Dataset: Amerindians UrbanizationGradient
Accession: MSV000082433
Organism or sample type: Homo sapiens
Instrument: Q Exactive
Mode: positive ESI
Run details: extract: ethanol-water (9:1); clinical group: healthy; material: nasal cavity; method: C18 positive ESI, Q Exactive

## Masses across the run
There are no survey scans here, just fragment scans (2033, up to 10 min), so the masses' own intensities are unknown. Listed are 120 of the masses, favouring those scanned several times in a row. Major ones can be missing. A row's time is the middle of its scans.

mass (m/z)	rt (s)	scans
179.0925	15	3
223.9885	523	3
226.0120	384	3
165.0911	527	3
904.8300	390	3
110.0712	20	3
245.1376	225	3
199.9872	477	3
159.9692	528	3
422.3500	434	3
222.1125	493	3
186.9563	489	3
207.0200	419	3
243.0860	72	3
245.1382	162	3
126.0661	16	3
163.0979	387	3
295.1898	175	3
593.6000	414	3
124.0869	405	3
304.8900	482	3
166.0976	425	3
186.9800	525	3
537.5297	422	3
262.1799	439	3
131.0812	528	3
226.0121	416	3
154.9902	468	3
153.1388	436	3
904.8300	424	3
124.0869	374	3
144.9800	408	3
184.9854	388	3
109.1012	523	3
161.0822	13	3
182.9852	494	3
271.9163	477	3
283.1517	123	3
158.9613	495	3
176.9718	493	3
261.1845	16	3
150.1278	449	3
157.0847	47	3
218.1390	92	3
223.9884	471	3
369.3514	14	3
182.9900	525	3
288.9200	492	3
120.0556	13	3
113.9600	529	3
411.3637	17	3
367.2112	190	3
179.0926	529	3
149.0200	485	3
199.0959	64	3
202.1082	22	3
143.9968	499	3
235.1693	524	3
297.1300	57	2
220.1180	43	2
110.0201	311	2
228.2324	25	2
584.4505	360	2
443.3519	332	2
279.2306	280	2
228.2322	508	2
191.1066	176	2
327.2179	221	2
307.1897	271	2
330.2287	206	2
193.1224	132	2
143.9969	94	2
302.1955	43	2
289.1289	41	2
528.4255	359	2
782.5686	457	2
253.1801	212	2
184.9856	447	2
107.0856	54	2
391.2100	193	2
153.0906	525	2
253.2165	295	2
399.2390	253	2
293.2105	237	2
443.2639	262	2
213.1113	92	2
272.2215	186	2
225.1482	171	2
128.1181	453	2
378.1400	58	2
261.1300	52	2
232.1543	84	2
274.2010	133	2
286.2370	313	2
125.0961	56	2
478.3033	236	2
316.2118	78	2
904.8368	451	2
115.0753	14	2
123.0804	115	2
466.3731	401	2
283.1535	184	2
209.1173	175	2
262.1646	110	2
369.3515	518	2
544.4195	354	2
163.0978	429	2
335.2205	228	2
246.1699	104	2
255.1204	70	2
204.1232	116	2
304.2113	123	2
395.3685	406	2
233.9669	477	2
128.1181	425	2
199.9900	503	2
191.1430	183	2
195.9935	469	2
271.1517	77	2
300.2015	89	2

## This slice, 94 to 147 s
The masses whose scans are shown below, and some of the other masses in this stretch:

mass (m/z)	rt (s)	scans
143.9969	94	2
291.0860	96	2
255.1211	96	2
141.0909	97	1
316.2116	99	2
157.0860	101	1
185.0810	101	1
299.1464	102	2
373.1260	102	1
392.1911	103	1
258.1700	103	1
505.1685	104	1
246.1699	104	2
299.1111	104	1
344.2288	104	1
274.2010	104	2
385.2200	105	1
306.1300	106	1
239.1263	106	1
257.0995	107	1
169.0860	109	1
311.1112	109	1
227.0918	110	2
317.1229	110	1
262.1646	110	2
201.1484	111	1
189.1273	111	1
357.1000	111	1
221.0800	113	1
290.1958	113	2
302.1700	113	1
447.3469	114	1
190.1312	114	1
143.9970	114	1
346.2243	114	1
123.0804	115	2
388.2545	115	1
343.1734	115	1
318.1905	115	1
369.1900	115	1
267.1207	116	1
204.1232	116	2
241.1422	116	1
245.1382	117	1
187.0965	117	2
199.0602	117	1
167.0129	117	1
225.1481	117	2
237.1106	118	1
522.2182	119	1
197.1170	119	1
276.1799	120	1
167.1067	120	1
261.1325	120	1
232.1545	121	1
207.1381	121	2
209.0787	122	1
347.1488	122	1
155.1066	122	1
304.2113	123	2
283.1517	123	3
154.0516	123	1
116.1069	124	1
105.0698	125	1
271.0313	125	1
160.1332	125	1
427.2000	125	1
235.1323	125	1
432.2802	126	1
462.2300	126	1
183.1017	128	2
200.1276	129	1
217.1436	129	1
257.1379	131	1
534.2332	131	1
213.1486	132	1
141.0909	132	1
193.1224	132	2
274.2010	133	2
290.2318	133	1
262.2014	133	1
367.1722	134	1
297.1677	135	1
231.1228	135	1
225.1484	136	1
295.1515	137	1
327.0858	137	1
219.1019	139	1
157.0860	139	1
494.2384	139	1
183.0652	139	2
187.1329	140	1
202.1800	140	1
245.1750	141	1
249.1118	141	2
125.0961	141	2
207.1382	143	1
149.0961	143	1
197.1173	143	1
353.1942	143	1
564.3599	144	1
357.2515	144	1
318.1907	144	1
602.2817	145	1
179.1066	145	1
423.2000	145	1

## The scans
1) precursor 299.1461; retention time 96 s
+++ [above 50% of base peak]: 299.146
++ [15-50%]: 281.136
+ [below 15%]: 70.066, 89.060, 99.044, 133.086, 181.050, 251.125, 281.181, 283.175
Neutral losses: H2O to 281.136. Low-mass fragments fit 99.044 C5H7O2+, 89.060 C4H9O2+, 70.066 C4H8N+. Possible markers: 89.060 (polyethylene glycol unit). Formula: undetermined. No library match.

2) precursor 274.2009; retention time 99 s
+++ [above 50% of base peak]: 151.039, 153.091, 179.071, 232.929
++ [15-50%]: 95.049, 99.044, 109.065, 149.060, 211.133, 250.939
The ion is C14H28NO4+. This scan alone may not settle the call. Some main peaks are unassigned, so the spectrum may be mixed.

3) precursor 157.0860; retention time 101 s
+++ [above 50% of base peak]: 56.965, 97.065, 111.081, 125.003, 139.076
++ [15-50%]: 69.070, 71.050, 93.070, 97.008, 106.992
C8H13O3+; most likely C8H12O3 as [M+H]+. No structure assigned.
Fragment ions:
- m/z 139.076 C8H11O2+
- m/z 111.081 C7H11O+
- m/z 97.065 C6H9O+
- m/z 93.070 C7H9+
- m/z 71.050 C4H7O+
- m/z 69.070 C5H9+

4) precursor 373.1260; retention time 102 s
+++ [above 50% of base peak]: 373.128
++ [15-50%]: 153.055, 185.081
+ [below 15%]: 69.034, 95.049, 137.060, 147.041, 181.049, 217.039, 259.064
Low-mass fragments fit 153.055 C8H9O3+, 69.034 C4H5O+. Formula: undetermined. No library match.

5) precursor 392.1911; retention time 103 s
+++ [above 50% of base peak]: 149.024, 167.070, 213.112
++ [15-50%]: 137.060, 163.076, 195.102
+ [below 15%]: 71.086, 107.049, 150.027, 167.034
[M+NH4]+ of C17H26O9; a weak lead is Dihydrosyringin, COc1cc(CCCO)cc(OC)c1OC1OC(CO)C(O)C(O)C1O or something close to it. Class: Organooxygen compounds.
Fragment ions:
- m/z 213.112 C11H17O4+
- m/z 195.102 C11H15O3+
- m/z 167.070 C9H11O3+
- m/z 167.034 C8H7O4+
- m/z 163.076 C10H11O2+
- m/z 149.024 C8H5O3+
- m/z 137.060 C8H9O2+
- m/z 107.049 C7H7O+
- m/z 71.086 C5H11+

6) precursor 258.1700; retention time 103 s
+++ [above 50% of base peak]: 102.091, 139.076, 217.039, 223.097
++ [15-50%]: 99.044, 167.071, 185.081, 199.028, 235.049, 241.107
The ion is C13H24NO4+.
Fragment ions:
- m/z 185.081 C9H13O4+
- m/z 139.076 C8H11O2+
- m/z 99.044 C5H7O2+

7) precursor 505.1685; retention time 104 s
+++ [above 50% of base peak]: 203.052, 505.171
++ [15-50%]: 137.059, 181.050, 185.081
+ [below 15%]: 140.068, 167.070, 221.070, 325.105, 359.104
[M+Na]+ of C23H30O11; probably Hovetrichoside A, COc1cc(C(CO)C(OC2OC(CO)C(O)C(O)C2O)c2ccc(O)c(OC)c2)ccc1O or a near isomer.
Fragment ions:
- m/z 505.171 precursor
- m/z 325.105 C17H18NaO5+
- m/z 203.052 C6H12NaO6+
- m/z 185.081 C9H13O4+
- m/z 181.050 C9H9O4+
- m/z 167.070 C9H11O3+
- m/z 137.059 C8H9O2+
Possible structures for C23H30O11 [M+Na]+ (probability):
- 0.28 Hovetrichoside A, COc1cc(C(CO)C(OC2OC(CO)C(O)C(O)C2O)c2ccc(O)c(OC)c2)ccc1O
- 0.72 none of these

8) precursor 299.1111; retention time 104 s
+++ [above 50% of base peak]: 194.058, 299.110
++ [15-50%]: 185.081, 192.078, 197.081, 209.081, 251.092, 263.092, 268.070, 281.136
Neutral losses: CH5N to 268.070. Formula: undetermined. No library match.

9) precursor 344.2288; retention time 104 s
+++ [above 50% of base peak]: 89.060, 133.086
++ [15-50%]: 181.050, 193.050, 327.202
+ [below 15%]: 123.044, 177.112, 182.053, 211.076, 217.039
[M+NH4]+ of C14H30O8, probably heptaethylene glycol, OCCOCCOCCOCCOCCOCCOCCO.
Fragment ions:
- m/z 327.202 C14H31O8+
- m/z 177.112 C8H17O4+ from *CCOCCOCCOCCO
- m/z 123.044 C7H7O2+
- m/z 89.060 C4H9O2+ from *CCOCCO
Possible structures for C14H30O8 [M+NH4]+ (probability):
- 0.79 heptaethylene glycol, OCCOCCOCCOCCOCCOCCOCCO
- 0.21 none of these

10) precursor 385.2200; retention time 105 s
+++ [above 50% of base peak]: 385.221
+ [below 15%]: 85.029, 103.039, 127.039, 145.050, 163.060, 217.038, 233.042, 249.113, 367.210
Neutral losses: H2O to 367.210. Tentative formulas, best first: C18H34NaO7+ 0.64. Top candidate: [M+Na]+ of C18H34O7. If C18H34NaO7+: assigned ions: 367.210 C18H32NaO6+, 163.060 C6H11O5+, 145.050 C6H9O4+, 127.039 C6H7O3+, 103.039 C4H7O3+, 85.029 C4H5O2+. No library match.

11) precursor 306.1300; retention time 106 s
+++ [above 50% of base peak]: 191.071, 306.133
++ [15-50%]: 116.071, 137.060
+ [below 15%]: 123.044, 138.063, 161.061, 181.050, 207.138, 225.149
Low-mass fragments fit 123.044 C7H7O2+, 116.071 C5H10NO2+. Formula: undetermined. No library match.

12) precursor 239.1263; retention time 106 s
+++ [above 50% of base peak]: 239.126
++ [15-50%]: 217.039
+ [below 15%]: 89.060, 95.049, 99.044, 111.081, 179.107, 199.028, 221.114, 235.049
Best ion formula, uncertain: C11H20NaO4+. This spectrum alone may not be enough to confirm it.
Fragment ions:
- m/z 239.126 precursor
- m/z 221.114 C11H18NaO3+
- m/z 179.107 C11H15O2+
- m/z 111.081 C7H11O+
- m/z 99.044 C5H7O2+
- m/z 95.049 C6H7O+
- m/z 89.060 C4H9O2+

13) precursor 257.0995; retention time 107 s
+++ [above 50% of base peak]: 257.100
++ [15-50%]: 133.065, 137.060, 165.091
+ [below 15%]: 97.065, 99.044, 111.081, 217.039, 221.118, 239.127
Best ion formula, uncertain: C10H18NaO6+. This ion alone may not settle the call.
Fragment ions:
- m/z 257.100 precursor
- m/z 165.091 C10H13O2+
- m/z 137.060 C8H9O2+
- m/z 133.065 C9H9O+
- m/z 111.081 C7H11O+
- m/z 99.044 C5H7O2+
- m/z 97.065 C6H9O+

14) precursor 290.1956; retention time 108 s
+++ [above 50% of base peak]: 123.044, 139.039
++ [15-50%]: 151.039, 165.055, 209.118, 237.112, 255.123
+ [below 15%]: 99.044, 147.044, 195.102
C14H28NO5+; most likely C14H27NO5 as [M+H]+. No structure assigned. This scan alone may not settle the call.
Fragment ions:
- m/z 209.118 C12H17O3+
- m/z 195.102 C11H15O3+
- m/z 151.039 C8H7O3+
- m/z 147.044 C9H7O2+
- m/z 139.039 C7H7O3+
- m/z 123.044 C7H7O2+
- m/z 99.044 C5H7O2+

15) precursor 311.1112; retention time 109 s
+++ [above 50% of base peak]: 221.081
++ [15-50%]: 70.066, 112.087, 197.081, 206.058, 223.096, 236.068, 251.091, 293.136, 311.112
Neutral losses: C2H4O2 to 251.091. Low-mass fragments fit 112.087 C5H10N3+, 70.066 C4H8N+. Possible markers: 70.066 (proline immonium). Formula: undetermined. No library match.

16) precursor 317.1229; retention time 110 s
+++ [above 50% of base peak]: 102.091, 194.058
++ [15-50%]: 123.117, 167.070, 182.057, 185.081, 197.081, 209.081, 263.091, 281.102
C14H21O8+; most likely C14H20O8 as [M+H]+. No structure assigned.
Fragment ions:
- m/z 281.102 C14H17O6+
- m/z 263.091 C14H15O5+
- m/z 209.081 C11H13O4+
- m/z 197.081 C10H13O4+
- m/z 194.058 C10H10O4+•
- m/z 185.081 C9H13O4+
- m/z 182.057 C9H10O4+•
- m/z 167.070 C9H11O3+
- m/z 123.117 C9H15+

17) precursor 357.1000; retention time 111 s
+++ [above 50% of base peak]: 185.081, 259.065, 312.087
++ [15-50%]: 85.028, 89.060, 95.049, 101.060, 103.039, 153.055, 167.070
Low-mass fragments fit 153.055 C8H9O3+, 103.039 C4H7O3+, 101.060 C5H9O2+, 95.049 C6H7O+, 89.060 C4H9O2+, 85.028 C4H5O2+. Possible markers: 89.060 (polyethylene glycol unit). Formula: undetermined. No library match.

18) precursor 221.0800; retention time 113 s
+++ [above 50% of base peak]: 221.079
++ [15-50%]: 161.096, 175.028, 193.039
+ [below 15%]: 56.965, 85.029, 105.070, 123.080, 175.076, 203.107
Neutral losses: CH2O2 to 175.076. Low-mass fragments fit 105.070 C8H9+, 85.029 C4H5O2+. Formula: undetermined. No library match.

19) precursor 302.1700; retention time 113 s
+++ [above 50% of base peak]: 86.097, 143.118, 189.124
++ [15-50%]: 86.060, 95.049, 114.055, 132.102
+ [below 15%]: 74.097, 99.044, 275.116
C13H24N3O5+; most likely C13H23N3O5 as [M+H]+. No structure assigned.
Fragment ions:
- m/z 189.124 C8H17N2O3+
- m/z 143.118 C7H15N2O+
- m/z 132.102 C6H14NO2+
- m/z 114.055 C5H8NO2+
- m/z 99.044 C5H7O2+
- m/z 95.049 C6H7O+
- m/z 86.097 C5H12N+
- m/z 86.060 C4H8NO+
- m/z 74.097 C4H12N+

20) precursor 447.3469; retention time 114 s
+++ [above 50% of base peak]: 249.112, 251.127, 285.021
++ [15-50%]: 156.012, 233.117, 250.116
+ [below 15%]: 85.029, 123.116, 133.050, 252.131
Best ion formula, uncertain: C28H47O4+. This scan alone may not settle the call.
Fragment ions:
- m/z 251.127 C14H19O4+
- m/z 249.112 C14H17O4+
- m/z 233.117 C14H17O3+
- m/z 133.050 C5H9O4+
- m/z 123.116 C9H15+
- m/z 85.029 C4H5O2+

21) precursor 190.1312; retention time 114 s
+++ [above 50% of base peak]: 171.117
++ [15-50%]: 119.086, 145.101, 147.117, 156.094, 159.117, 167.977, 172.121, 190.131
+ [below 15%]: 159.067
Formula: undetermined. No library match.

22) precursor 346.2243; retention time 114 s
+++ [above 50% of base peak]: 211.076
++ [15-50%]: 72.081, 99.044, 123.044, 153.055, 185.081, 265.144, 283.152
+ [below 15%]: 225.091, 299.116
Best ion formula, uncertain: C17H32NO6+. This scan alone may not settle the call.
Fragment ions:
- m/z 265.144 C15H21O4+
- m/z 185.081 C9H13O4+
- m/z 153.055 C8H9O3+
- m/z 123.044 C7H7O2+
- m/z 99.044 C5H7O2+
- m/z 72.081 C4H10N+

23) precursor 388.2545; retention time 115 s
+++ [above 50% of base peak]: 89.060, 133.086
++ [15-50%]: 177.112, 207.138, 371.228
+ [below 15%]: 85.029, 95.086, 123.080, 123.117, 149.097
[M+NH4]+ of C16H34O9, probably Octaethylene glycol, OCCOCCOCCOCCOCCOCCOCCOCCO. Class: Organooxygen compounds.
Fragment ions:
- m/z 371.228 C16H35O9+
- m/z 207.138 C13H19O2+
- m/z 177.112 C8H17O4+ from *CCOCCOCCOCCO
- m/z 149.097 C10H13O+
- m/z 123.117 C9H15+
- m/z 95.086 C7H11+
- m/z 89.060 C4H9O2+ from *CCOCCO
- m/z 85.029 C4H5O2+
Possible structures for C16H34O9 [M+NH4]+ (probability):
- 0.88 Octaethylene glycol, OCCOCCOCCOCCOCCOCCOCCOCCO
- 0.12 none of these

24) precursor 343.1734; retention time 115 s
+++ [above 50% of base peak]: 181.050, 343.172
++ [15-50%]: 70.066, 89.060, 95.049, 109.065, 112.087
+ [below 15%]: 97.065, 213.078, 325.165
Low-mass fragments fit 112.087 C5H10N3+, 109.065 C7H9O+, 97.065 C6H9O+, 95.049 C6H7O+, 89.060 C4H9O2+, 70.066 C4H8N+. Possible markers: 89.060 (polyethylene glycol unit), 70.066 (proline immonium). Formula: undetermined. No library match.

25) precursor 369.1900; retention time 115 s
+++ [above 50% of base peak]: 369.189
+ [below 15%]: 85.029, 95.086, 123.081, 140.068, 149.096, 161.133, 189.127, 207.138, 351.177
The ion is C19H29O7+. This scan alone may not settle the call.
Fragment ions:
- m/z 369.189 precursor
- m/z 207.138 C13H19O2+
- m/z 189.127 C13H17O+
- m/z 161.133 C12H17+
- m/z 149.096 C10H13O+
- m/z 95.086 C7H11+
- m/z 85.029 C4H5O2+

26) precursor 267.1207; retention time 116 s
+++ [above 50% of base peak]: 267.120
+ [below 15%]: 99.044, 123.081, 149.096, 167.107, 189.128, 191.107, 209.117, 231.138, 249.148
C12H20NaO5+; most likely C12H20O5 as [M+Na]+. No structure assigned.
Fragment ions:
- m/z 267.120 precursor
- m/z 209.117 C12H17O3+
- m/z 191.107 C12H15O2+
- m/z 167.107 C10H15O2+
- m/z 149.096 C10H13O+
- m/z 99.044 C5H7O2+

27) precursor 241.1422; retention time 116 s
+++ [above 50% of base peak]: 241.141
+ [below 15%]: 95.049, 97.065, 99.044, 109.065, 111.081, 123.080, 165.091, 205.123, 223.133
Low-mass fragments fit 111.081 C7H11O+, 109.065 C7H9O+, 99.044 C5H7O2+, 97.065 C6H9O+, 95.049 C6H7O+. Formula: undetermined. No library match.

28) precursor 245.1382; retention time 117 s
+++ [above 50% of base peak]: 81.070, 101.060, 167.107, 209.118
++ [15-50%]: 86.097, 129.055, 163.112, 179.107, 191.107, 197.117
Elutes with scan 26, and together they fit one molecule, C12H20O5, as [M+Na]+ there and [M+H]+ here. Going by this scan only: Neutral losses: 2 H2O to 209.118, 3 H2O to 191.107. Low-mass fragments fit 129.055 C6H9O3+, 101.060 C5H9O2+, 86.097 C5H12N+, 81.070 C6H9+. Possible markers: 86.097 (leucine or isoleucine immonium). Formula: undetermined. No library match.

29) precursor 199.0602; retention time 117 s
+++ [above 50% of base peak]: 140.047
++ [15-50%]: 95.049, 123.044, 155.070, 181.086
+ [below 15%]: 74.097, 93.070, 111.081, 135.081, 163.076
[M+H]+ of C9H10O5; a weak lead is Syringic acid, COc1cc(C(=O)O)cc(OC)c1O or something close to it. Class: Benzene and substituted derivatives.
Fragment ions:
- m/z 155.070 C8H11O3+
- m/z 140.047 C7H8O3+•
- m/z 123.044 C7H7O2+
- m/z 111.081 C7H11O+
- m/z 95.049 C6H7O+
- m/z 93.070 C7H9+
Possible structures for C9H10O5 [M+H]+ (probability):
- 0.29 Syringic acid, COc1cc(C(=O)O)cc(OC)c1O
- 0.16 3-Hydroxy-4,5-dimethoxybenzoic acid, COc1cc(C(=O)O)cc(O)c1OC
- 0.55 none of these

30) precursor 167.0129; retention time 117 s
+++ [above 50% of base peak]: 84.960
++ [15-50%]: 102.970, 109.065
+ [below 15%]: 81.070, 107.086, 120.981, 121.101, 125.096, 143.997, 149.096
Likely calcium adduct ion: CaC5H7N2O2+.

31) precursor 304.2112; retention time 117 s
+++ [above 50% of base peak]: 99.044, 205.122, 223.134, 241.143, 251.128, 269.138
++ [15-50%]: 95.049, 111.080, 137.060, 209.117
Best ion formula, uncertain: C15H30NO5+. This scan alone may not settle the call.
Fragment ions:
- m/z 241.143 C13H21O4+
- m/z 223.134 C13H19O3+
- m/z 209.117 C12H17O3+
- m/z 205.122 C13H17O2+
- m/z 137.060 C8H9O2+
- m/z 111.080 C7H11O+
- m/z 99.044 C5H7O2+
- m/z 95.049 C6H7O+

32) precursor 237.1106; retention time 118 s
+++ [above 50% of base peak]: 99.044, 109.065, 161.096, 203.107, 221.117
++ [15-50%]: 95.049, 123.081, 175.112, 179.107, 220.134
Best ion formula, uncertain: C11H18NaO4+. This scan alone may not settle the call.
Fragment ions:
- m/z 179.107 C11H15O2+
- m/z 161.096 C11H13O+
- m/z 109.065 C7H9O+
- m/z 99.044 C5H7O2+
- m/z 95.049 C6H7O+

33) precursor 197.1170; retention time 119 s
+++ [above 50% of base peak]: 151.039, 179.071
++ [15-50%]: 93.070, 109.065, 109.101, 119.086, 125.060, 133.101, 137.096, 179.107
The ion is C11H17O3+.
Fragment ions:
- m/z 179.107 C11H15O2+
- m/z 137.096 C9H13O+
- m/z 125.060 C7H9O2+
- m/z 119.086 C9H11+
- m/z 109.101 C8H13+
- m/z 109.065 C7H9O+
- m/z 93.070 C7H9+

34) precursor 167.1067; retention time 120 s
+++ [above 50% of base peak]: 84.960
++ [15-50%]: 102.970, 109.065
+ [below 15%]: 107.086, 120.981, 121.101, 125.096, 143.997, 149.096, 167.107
C10H15O2+; most likely C10H14O2 as [M+H]+. No structure assigned. Some main peaks are unassigned, so the spectrum may be mixed.

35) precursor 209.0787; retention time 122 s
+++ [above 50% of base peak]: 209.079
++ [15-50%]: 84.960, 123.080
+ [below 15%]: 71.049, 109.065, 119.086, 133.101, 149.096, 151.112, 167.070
Best ion formula, uncertain: C9H14NaO4+. This spectrum alone may not be enough to confirm it.
Fragment ions:
- m/z 209.079 precursor
- m/z 167.070 C9H11O3+
- m/z 109.065 C7H9O+
- m/z 71.049 C4H7O+

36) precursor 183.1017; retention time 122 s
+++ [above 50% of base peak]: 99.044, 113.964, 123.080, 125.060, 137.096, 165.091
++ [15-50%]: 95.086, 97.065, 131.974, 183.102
C10H15O3+; most likely C10H14O3 as [M+H]+. No structure assigned.
Fragment ions:
- m/z 183.102 precursor
- m/z 165.091 C10H13O2+
- m/z 137.096 C9H13O+
- m/z 125.060 C7H9O2+
- m/z 99.044 C5H7O2+
- m/z 97.065 C6H9O+
- m/z 95.086 C7H11+

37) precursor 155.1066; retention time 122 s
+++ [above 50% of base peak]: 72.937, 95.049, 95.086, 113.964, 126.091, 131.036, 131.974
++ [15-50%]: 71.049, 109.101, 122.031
C9H15O2+; most likely C9H14O2 as [M+H]+. No structure assigned. Some main peaks are unassigned, so the spectrum may be mixed.

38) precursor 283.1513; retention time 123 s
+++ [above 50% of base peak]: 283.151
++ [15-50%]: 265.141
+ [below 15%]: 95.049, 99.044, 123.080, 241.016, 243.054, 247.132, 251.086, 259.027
Best ion formula, uncertain: C13H24NaO5+. This scan alone may not settle the call.
Fragment ions:
- m/z 283.151 precursor
- m/z 265.141 C13H22NaO4+
- m/z 99.044 C5H7O2+
- m/z 95.049 C6H7O+

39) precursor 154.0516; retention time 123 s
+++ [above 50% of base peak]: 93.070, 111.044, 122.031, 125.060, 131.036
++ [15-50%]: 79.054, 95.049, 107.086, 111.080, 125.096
Low-mass fragments fit 111.044 C6H7O2+, 95.049 C6H7O+, 79.054 C6H7+. Formula: undetermined. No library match.

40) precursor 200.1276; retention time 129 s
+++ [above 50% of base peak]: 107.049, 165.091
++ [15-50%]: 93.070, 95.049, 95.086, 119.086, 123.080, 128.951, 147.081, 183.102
Best ion formula, uncertain: C10H18NO3+.
Fragment ions:
- m/z 183.102 C10H15O3+
- m/z 165.091 C10H13O2+
- m/z 147.081 C10H11O+
- m/z 119.086 C9H11+
- m/z 107.049 C7H7O+
- m/z 95.086 C7H11+
- m/z 95.049 C6H7O+
- m/z 93.070 C7H9+

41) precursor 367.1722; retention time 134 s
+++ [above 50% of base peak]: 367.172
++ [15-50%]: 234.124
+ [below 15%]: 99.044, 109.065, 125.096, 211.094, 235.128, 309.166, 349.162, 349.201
Neutral losses: H2O to 349.162. Low-mass fragments fit 109.065 C7H9O+, 99.044 C5H7O2+. Formula: undetermined. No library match.

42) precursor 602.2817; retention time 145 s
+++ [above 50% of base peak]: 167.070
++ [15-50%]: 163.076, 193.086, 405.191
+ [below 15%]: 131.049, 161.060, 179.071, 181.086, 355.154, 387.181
[M+NH4]+ of C28H40O13; a weak lead is COc1cc(CC(CO)C(COC2OC(CO)C(O)C(O)C2O)Cc2cc(OC)c(O)c(OC)c2)cc(OC)c1O or something close to it. Class: Lignan glycosides.
Fragment ions:
- m/z 405.191 C22H29O7+
- m/z 193.086 C11H13O3+
- m/z 181.086 C10H13O3+
- m/z 179.071 C10H11O3+
- m/z 167.070 C9H11O3+
- m/z 163.076 C10H11O2+
- m/z 161.060 C10H9O2+
- m/z 131.049 C9H7O+
Possible structures for C28H40O13 [M+NH4]+ (probability):
- 0.23 COc1cc(CC(CO)C(COC2OC(CO)C(O)C(O)C2O)Cc2cc(OC)c(O)c(OC)c2)cc(OC)c1O
- 0.04 COCC(Cc1cc(OC)c(O)c(OC)c1)C(COC1OC(CO)C(O)C(O)C1O)Cc1cc(O)c(O)c(OC)c1
- 0.03 COc1cc(CC(CO)C(CO)Cc2cc(OC)c(OC3OC(CO)C(O)C(O)C3O)c(OC)c2)cc(OC)c1O
- 0.70 none of these

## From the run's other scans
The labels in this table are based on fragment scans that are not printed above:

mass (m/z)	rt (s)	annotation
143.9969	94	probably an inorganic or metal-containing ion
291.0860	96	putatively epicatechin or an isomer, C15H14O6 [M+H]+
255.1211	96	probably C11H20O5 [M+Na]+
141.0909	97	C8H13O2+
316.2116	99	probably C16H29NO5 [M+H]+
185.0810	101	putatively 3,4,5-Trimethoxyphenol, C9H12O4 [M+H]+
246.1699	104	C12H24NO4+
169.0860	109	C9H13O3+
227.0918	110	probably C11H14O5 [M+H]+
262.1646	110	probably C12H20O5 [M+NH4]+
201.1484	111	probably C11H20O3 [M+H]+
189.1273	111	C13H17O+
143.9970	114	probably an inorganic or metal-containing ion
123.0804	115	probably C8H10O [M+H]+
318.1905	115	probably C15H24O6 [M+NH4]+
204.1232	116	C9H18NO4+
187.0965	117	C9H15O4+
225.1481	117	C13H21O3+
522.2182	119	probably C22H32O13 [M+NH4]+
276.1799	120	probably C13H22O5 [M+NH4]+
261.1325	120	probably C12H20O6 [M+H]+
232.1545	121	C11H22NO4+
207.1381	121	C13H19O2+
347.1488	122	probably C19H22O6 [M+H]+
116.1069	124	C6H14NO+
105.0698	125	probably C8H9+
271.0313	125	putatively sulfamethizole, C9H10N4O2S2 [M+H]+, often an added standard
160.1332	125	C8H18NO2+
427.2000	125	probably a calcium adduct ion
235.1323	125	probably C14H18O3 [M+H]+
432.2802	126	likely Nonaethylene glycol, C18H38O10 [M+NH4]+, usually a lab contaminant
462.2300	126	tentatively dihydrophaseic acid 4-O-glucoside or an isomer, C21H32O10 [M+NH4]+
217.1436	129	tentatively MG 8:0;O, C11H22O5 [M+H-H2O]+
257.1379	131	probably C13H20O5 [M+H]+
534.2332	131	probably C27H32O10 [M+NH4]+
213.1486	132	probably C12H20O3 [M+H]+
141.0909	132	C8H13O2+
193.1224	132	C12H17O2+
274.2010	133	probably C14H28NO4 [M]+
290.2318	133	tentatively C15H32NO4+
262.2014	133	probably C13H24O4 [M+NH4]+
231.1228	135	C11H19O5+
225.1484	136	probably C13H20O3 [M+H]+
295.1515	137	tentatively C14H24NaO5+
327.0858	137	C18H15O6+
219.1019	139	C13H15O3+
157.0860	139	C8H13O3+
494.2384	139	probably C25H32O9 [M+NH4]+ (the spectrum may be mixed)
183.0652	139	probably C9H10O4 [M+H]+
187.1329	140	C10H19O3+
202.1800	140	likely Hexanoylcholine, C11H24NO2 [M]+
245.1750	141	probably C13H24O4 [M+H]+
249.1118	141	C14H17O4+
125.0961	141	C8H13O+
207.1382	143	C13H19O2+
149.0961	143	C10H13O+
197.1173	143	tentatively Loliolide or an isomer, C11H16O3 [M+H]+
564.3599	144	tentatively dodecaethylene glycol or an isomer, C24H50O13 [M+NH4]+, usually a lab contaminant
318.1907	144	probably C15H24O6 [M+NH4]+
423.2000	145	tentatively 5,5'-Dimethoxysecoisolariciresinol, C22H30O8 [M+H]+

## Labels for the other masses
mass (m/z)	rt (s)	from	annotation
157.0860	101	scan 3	probably C8H12O3 [M+H]+
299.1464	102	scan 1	unlabelled
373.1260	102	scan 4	unlabelled
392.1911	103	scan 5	tentatively Dihydrosyringin or an isomer, C17H26O9 [M+NH4]+
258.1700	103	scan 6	C13H24NO4+
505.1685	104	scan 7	likely Hovetrichoside A or an isomer, C23H30O11 [M+Na]+
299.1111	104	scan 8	unlabelled
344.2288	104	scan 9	likely heptaethylene glycol, C14H30O8 [M+NH4]+, usually a lab contaminant
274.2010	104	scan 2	probably C14H28NO4+ (the spectrum may be mixed)
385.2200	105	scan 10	unlabelled
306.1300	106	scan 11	unlabelled
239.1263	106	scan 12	tentatively C11H20NaO4+
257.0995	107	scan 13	tentatively C10H18NaO6+
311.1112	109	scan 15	unlabelled
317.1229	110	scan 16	probably C14H20O8 [M+H]+
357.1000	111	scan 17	unlabelled
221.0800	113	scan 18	unlabelled
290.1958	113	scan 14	probably C14H27NO5 [M+H]+
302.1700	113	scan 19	probably C13H23N3O5 [M+H]+
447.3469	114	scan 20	tentatively C28H47O4+
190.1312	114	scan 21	unlabelled
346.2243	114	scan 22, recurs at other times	tentatively C17H32NO6+ (perhaps background, or a peak's tail)
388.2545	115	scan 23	likely Octaethylene glycol, C16H34O9 [M+NH4]+, usually a lab contaminant
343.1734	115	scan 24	unlabelled
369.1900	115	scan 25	probably C19H29O7+
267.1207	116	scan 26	probably C12H20O5 [M+Na]+
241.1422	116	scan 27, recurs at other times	unlabelled (perhaps background, or a peak's tail)
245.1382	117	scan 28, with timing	probably [M+H]+ of the molecule that gives 267.1207 (C12H20O5)
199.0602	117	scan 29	tentatively Syringic acid or an isomer, C9H10O5 [M+H]+
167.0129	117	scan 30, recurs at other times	probably a calcium adduct ion (perhaps background, or a peak's tail)
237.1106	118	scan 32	tentatively C11H18NaO4+
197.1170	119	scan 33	C11H17O3+
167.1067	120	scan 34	probably C10H14O2 [M+H]+ (the spectrum may be mixed)
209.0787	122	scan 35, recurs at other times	tentatively C9H14NaO4+ (perhaps background, or a peak's tail)
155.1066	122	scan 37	probably C9H14O2 [M+H]+ (the spectrum may be mixed)
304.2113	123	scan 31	tentatively C15H30NO5+
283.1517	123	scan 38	tentatively C13H24NaO5+
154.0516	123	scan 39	unlabelled
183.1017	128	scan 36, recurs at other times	probably C10H14O3 [M+H]+ (perhaps background, or a peak's tail)
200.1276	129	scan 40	tentatively C10H18NO3+
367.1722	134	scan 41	unlabelled
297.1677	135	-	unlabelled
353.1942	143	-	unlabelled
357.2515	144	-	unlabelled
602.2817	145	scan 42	tentatively COc1cc(CC(CO)C(COC2OC(CO)C(O)C(O)C2O)Cc2cc(OC)c(O)c(OC)c2)cc(OC)c1O or an isomer, C28H40O13 [M+NH4]+
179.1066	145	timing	probably [M+H-H2O]+ of the molecule that gives 197.1173 (tentatively Loliolide or an isomer)

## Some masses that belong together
- At 116 s, 2 masses probably come from one molecule, C12H20O5: 267.1207 [M+Na]+ and 245.1382 [M+H]+.
- At 143 s, 2 masses probably come from one molecule, tentatively Loliolide or an isomer (C11H16O3): 197.1173 [M+H]+ and 179.1066 [M+H-H2O]+.